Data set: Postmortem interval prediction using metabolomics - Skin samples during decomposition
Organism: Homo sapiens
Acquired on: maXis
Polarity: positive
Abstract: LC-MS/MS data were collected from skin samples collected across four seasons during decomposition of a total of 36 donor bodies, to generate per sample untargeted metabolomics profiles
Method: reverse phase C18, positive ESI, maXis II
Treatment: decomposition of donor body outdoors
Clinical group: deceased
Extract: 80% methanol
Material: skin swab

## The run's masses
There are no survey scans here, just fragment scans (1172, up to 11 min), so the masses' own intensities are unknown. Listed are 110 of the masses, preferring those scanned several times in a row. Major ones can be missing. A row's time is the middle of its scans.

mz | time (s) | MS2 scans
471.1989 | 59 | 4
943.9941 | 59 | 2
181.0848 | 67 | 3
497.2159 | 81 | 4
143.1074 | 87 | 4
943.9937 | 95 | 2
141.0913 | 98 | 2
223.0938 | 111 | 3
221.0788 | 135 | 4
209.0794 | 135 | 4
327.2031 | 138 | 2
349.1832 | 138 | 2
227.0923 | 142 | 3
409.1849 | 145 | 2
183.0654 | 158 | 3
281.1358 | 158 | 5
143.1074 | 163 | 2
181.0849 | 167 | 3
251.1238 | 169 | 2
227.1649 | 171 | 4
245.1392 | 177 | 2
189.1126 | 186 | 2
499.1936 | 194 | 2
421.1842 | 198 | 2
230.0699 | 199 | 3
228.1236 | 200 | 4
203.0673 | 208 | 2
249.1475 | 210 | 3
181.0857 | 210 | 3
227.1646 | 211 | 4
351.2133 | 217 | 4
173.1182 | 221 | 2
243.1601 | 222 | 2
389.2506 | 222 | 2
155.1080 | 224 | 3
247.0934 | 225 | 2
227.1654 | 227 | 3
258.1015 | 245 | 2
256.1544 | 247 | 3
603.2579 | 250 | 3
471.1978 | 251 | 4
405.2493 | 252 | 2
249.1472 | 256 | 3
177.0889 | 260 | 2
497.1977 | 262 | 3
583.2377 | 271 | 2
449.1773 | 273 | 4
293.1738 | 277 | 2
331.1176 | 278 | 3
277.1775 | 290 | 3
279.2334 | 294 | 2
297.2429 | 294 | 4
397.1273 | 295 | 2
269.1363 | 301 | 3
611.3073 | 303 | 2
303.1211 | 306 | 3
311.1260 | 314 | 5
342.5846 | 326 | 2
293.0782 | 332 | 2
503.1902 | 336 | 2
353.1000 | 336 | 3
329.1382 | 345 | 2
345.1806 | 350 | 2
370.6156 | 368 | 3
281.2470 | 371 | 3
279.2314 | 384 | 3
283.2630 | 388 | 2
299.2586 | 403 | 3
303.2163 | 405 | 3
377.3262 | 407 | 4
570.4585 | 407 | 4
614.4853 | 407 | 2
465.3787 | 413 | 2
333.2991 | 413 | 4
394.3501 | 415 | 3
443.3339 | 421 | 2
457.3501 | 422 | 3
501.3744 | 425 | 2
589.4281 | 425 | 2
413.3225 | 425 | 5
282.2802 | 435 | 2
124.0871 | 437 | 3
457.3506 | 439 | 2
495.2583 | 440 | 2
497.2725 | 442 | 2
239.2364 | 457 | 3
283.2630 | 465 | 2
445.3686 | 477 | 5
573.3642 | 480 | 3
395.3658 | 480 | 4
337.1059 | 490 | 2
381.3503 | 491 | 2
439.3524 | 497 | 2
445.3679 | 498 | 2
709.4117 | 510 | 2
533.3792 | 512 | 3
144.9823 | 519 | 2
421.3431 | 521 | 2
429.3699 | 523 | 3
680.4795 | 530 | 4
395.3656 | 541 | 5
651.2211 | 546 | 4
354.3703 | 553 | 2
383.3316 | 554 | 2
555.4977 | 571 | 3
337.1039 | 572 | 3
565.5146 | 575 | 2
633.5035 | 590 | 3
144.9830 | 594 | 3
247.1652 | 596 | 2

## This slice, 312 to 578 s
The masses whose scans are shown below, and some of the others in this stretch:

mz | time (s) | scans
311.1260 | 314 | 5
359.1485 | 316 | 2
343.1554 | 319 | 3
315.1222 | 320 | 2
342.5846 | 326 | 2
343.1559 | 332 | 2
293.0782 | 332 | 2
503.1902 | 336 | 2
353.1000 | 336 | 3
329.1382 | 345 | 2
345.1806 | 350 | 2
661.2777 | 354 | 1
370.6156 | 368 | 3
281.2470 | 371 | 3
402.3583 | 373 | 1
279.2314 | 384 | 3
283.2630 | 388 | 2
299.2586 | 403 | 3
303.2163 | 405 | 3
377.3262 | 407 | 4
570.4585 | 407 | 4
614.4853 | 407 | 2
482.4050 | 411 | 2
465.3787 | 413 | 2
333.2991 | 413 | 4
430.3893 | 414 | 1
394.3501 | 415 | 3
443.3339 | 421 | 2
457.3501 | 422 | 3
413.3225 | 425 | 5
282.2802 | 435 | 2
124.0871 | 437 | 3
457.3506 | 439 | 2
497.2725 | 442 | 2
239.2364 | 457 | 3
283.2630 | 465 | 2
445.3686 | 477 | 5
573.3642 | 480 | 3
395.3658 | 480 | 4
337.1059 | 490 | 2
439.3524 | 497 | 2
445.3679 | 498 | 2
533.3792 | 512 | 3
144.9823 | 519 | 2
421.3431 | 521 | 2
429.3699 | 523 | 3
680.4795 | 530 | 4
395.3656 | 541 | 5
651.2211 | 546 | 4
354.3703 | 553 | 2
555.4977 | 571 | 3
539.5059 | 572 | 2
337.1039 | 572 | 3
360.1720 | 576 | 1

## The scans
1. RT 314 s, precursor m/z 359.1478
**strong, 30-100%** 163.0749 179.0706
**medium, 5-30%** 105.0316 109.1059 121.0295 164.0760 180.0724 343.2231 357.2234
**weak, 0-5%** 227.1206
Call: Ion C20H23O6+, likely [M+H]+ of C20H22O6; structure open. This scan alone may not settle the call. (p = 0.76).
Assigned peaks:
m/z 121.0295 C7H5O2+
m/z 163.0749 C10H11O2+
m/z 179.0706 C10H11O3+

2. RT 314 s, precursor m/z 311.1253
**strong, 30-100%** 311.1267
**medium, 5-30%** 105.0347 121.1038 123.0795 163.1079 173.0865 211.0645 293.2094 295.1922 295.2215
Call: Ion formula probably C14H19N2O6+. This spectrum alone may not be enough to confirm it.

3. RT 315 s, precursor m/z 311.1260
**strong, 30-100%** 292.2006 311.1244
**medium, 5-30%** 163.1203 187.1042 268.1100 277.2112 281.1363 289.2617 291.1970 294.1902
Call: Ion formula probably C14H19N2O6+. This spectrum alone may not be enough to confirm it.

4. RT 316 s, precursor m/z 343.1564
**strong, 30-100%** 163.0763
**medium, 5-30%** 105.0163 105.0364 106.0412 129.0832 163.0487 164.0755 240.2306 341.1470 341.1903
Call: Tentatively Di(propylene glycol) dibenzoate, CC(COCC(C)OC(=O)c1ccccc1)OC(=O)c1ccccc1 or a related isomer (C20H22O5, [M+H]+). This scan alone may not settle the call. (p = 0.64).
Possible structures for C20H22O5 [M+H]+ (probability):
0.44 Di(propylene glycol) dibenzoate, CC(COCC(C)OC(=O)c1ccccc1)OC(=O)c1ccccc1
0.07 2-(2-benzoyloxypropoxy)propyl benzoate, CC(COC(=O)c1ccccc1)OCC(C)OC(=O)c1ccccc1
0.05 3-(3-benzoyloxypropoxy)propyl benzoate, O=C(OCCCOCCCOC(=O)c1ccccc1)c1ccccc1
0.44 other
Assigned peaks:
m/z 163.0763 C10H11O2+

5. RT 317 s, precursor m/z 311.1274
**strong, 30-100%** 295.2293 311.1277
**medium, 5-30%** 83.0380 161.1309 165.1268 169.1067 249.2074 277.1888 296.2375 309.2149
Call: No formula scored well. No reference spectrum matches.

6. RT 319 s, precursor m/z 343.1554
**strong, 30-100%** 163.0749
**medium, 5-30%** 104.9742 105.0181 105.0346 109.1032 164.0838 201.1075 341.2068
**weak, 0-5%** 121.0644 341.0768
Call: [M+H]+ of C20H22O5; best candidate, uncertain: Di(propylene glycol) dibenzoate, CC(COCC(C)OC(=O)c1ccccc1)OC(=O)c1ccccc1. (p = 0.52).
Possible structures for C20H22O5 [M+H]+ (probability):
0.52 Di(propylene glycol) dibenzoate, CC(COCC(C)OC(=O)c1ccccc1)OC(=O)c1ccccc1
0.05 2-(2-benzoyloxypropoxy)propyl benzoate, CC(COC(=O)c1ccccc1)OCC(C)OC(=O)c1ccccc1
0.43 other
Assigned peaks:
m/z 105.0181 C3H5O4+
m/z 105.0346 C7H5O+
m/z 121.0644 C8H9O+
m/z 163.0749 C10H11O2+

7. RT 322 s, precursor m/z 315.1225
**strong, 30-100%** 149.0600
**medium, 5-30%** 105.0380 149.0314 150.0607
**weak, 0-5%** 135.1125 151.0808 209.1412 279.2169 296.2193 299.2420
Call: Likely Diethylene glycol dibenzoate, O=C(OCCOCCOC(=O)c1ccccc1)c1ccccc1 (C18H18O5, [M+H]+). This scan alone may not settle the call. (p = 0.87).
Possible structures for C18H18O5 [M+H]+ (probability):
0.87 Diethylene glycol dibenzoate, O=C(OCCOCCOC(=O)c1ccccc1)c1ccccc1
0.13 other
Assigned peaks:
m/z 149.0600 C9H9O2+

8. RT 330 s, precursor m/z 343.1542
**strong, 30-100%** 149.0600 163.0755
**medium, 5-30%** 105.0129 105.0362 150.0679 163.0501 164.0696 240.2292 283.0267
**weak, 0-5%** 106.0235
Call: [M+H]+ of C20H22O5; probably Di(propylene glycol) dibenzoate, CC(COCC(C)OC(=O)c1ccccc1)OC(=O)c1ccccc1 or a near isomer. (p = 0.75). Likely class: Benzene and substituted derivatives.
Possible structures for C20H22O5 [M+H]+ (probability):
0.43 Di(propylene glycol) dibenzoate, CC(COCC(C)OC(=O)c1ccccc1)OC(=O)c1ccccc1
0.03 2-(2-benzoyloxypropoxy)propyl benzoate, CC(COC(=O)c1ccccc1)OCC(C)OC(=O)c1ccccc1
0.54 other
Assigned peaks:
m/z 149.0600 C9H9O2+
m/z 163.0755 C10H11O2+

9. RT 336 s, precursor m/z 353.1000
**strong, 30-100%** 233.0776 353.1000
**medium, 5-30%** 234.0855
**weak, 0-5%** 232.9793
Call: Ion formula probably C18H18NaO6+. (p = 0.62).
Assigned peaks:
m/z 233.0776 C11H14NaO4+
m/z 353.1000 C18H18NaO6+ (precursor)

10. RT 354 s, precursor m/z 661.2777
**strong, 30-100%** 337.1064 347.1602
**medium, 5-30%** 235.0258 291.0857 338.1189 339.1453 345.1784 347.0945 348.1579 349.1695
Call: Tentative formulas, best first: C29H45N2O15+, score 0.09. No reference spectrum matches.

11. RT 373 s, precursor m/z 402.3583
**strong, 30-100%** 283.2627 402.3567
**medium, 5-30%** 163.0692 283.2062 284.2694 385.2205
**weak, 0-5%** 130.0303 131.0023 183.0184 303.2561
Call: Tentative formulas, best first: C23H48NO4+, score 0.23. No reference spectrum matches.

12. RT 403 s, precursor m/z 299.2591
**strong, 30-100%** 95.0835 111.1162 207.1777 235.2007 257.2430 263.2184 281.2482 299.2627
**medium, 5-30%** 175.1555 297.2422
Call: Mass differences fit H2O to 281.2482. Fragments with one fitting formula: 111.1162 C8H15+. No formula scored well. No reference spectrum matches.

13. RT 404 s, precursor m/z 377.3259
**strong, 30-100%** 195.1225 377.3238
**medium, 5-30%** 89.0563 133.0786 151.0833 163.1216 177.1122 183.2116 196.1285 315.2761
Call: Ion formula probably C21H45O5+. (p = 0.51).
Possible structures for C21H44O5 [M+H]+ (probability):
0.35 2-[2-[2-(2-tridecoxyethoxy)ethoxy]ethoxy]ethanol, CCCCCCCCCCCCCOCCOCCOCCOCCO
0.65 other
Assigned peaks:
m/z 183.2116 C13H27+
m/z 195.1225 C8H19O5+
m/z 377.3238 C21H45O5+ (precursor)

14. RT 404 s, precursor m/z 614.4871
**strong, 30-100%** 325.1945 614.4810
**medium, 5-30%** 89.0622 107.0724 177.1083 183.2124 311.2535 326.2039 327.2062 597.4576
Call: Ion formula probably C31H68NO10+. This scan alone may not settle the call.

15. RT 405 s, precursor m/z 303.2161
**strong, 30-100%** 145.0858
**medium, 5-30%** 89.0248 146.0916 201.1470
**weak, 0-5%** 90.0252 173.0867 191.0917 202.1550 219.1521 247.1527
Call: Likely dibutyl 2-butoxybutanedioate, CCCCOC(=O)CC(OCCCC)C(=O)OCCCC (C16H30O5, [M+H]+). (p = 0.71).
Possible structures for C16H30O5 [M+H]+ (probability):
0.71 dibutyl 2-butoxybutanedioate, CCCCOC(=O)CC(OCCCC)C(=O)OCCCC
0.03 bis(2-methylpropyl) 2-(2-methylpropoxy)butanedioate, CC(C)COC(=O)CC(OCC(C)C)C(=O)OCC(C)C
0.26 other
Assigned peaks:
m/z 89.0248 C3H5O3+
m/z 145.0858 C7H13O3+
m/z 191.0917 C8H15O5+
m/z 201.1470 C11H21O3+

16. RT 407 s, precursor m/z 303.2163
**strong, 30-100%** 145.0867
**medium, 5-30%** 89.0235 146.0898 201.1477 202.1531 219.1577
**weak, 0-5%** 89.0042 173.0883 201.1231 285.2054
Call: Ion formula probably C16H31O5+. This scan alone may not settle the call. (p = 0.70).
Possible structures for C16H30O5 [M+H]+ (probability):
0.13 dibutyl 2-butoxybutanedioate, CCCCOC(=O)CC(OCCCC)C(=O)OCCCC
0.87 other
Assigned peaks:
m/z 89.0235 C3H5O3+
m/z 145.0867 C7H13O3+
m/z 201.1477 C11H21O3+
m/z 219.1577 C11H23O4+

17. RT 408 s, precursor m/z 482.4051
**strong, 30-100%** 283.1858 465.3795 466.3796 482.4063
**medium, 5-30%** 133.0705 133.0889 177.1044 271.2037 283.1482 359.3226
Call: Ion C25H56NO7+, likely [M+NH4]+ of C25H52O7; structure open. (p = 0.81). Likely class: Organooxygen compounds. This scan alone may not settle the call.
Possible structures for C25H52O7 [M+NH4]+ (probability):
0.27 CCCCCCCCCCCCCOCCOCCOCCOCCOCCOCCO
0.12 CC(C)CCCCCCCCCCOCCOCCOCCOCCOCCOCCO
0.61 other
Assigned peaks:
m/z 465.3795 C25H53O7+
m/z 482.4063 C25H56NO7+ (precursor)

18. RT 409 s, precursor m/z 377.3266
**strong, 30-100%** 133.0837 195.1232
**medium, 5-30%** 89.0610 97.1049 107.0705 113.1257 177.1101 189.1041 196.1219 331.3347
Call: Fragments with one fitting formula: 89.0610 C4H9O2+. No formula scored well. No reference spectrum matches.

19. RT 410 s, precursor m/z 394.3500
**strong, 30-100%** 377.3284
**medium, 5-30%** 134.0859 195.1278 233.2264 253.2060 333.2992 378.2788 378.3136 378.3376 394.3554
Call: Ion C21H48NO5+, likely [M+NH4]+ of C21H44O5; structure open. (p = 0.89). Likely class: Organooxygen compounds. This scan alone may not settle the call.
Possible structures for C21H44O5 [M+NH4]+ (probability):
0.19 2-[2-[2-(2-tridecoxyethoxy)ethoxy]ethoxy]ethanol, CCCCCCCCCCCCCOCCOCCOCCOCCO
0.08 2-[2-[2-[2-(11-methyldodecoxy)ethoxy]ethoxy]ethoxy]ethanol, CC(C)CCCCCCCCCCOCCOCCOCCOCCO
0.03 CCCCCCCCCC(C)CCOCCOCCOCCOCCO (in silico)
0.70 other
Assigned peaks:
m/z 333.2992 C19H41O4+
m/z 377.3284 C21H45O5+
m/z 394.3554 C21H48NO5+ (precursor)

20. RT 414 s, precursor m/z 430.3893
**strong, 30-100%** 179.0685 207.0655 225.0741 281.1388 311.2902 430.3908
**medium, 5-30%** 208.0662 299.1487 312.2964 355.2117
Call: Ion formula C25H52NO4+; adduct and structure open. This scan alone may not settle the call. Much of the strong signal is not assigned to this ion.

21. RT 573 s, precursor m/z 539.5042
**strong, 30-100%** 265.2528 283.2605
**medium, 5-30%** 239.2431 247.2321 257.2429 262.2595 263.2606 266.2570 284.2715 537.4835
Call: Ion formula probably C34H67O4+. (p = 0.63). Likely class: Fatty Acyls.
Assigned peaks:
m/z 265.2528 C18H33O+
m/z 283.2605 C18H35O2+

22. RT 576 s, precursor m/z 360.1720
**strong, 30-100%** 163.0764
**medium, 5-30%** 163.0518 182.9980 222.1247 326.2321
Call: Tentative formulas, best first: C20H27NO3P+, score 0.32; C21H27ClNO2+, score 0.15. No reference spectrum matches.

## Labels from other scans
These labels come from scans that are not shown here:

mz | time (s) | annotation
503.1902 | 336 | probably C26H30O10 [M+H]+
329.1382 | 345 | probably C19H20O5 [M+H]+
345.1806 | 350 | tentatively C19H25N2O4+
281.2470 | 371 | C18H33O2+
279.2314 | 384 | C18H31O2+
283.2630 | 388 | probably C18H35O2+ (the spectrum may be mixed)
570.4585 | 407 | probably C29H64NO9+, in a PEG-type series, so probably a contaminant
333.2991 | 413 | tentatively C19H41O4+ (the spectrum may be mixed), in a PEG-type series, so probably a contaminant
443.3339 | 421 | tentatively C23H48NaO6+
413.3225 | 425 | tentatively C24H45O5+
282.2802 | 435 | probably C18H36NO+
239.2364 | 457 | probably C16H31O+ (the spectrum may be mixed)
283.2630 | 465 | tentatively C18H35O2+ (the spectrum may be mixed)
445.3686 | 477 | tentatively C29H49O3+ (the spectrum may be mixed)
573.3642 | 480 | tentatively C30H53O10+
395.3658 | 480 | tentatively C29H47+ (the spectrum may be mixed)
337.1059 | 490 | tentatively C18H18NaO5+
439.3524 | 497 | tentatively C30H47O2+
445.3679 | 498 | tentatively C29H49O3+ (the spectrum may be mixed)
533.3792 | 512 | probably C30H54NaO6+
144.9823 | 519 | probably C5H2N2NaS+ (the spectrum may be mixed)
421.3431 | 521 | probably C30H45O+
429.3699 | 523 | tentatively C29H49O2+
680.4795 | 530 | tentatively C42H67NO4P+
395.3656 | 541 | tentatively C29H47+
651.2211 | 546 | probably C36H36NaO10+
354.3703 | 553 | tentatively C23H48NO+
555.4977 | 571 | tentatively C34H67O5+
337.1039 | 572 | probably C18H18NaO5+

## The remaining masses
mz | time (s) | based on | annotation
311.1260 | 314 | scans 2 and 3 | tentatively C14H19N2O6+
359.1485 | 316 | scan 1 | probably C20H22O6 [M+H]+
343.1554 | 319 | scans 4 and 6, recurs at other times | tentatively Di(propylene glycol) dibenzoate or an isomer, C20H22O5 [M+H]+, usually a lab contaminant (perhaps background, or a peak's tail)
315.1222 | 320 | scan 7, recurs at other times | likely Diethylene glycol dibenzoate, C18H18O5 [M+H]+, usually a lab contaminant (perhaps background, or a peak's tail)
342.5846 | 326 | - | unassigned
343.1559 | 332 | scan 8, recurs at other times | likely Di(propylene glycol) dibenzoate or an isomer, C20H22O5 [M+H]+, usually a lab contaminant (perhaps background, or a peak's tail)
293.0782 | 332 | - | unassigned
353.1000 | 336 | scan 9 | tentatively C18H18NaO6+
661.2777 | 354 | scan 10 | unassigned
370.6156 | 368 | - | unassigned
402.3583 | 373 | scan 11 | unassigned
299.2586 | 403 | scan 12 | unassigned
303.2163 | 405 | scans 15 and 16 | likely dibutyl 2-butoxybutanedioate, C16H30O5 [M+H]+, usually a lab contaminant
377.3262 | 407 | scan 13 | tentatively C21H45O5+, in a PEG-type series, so probably a contaminant
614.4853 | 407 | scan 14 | tentatively C31H68NO10+, in a PEG-type series, so probably a contaminant
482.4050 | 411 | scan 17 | probably C25H52O7 [M+NH4]+, in a PEG-type series, so probably a contaminant
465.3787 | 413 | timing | probably [M+H]+ of the molecule that gives 482.4050 (C25H52O7), in a PEG-type series, so probably a contaminant
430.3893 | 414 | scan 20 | probably C25H52NO4+ (the spectrum may be mixed)
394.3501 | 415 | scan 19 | probably C21H44O5 [M+NH4]+, in a PEG-type series, so probably a contaminant
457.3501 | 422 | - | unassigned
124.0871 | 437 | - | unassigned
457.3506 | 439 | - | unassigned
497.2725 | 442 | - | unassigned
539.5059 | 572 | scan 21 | tentatively C34H67O4+
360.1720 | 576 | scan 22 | unassigned

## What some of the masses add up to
- At 411 s, 2 masses probably come from one molecule, C25H52O7, in a PEG-type series, so probably a contaminant: 482.4050 [M+NH4]+ and 465.3787 [M+H]+.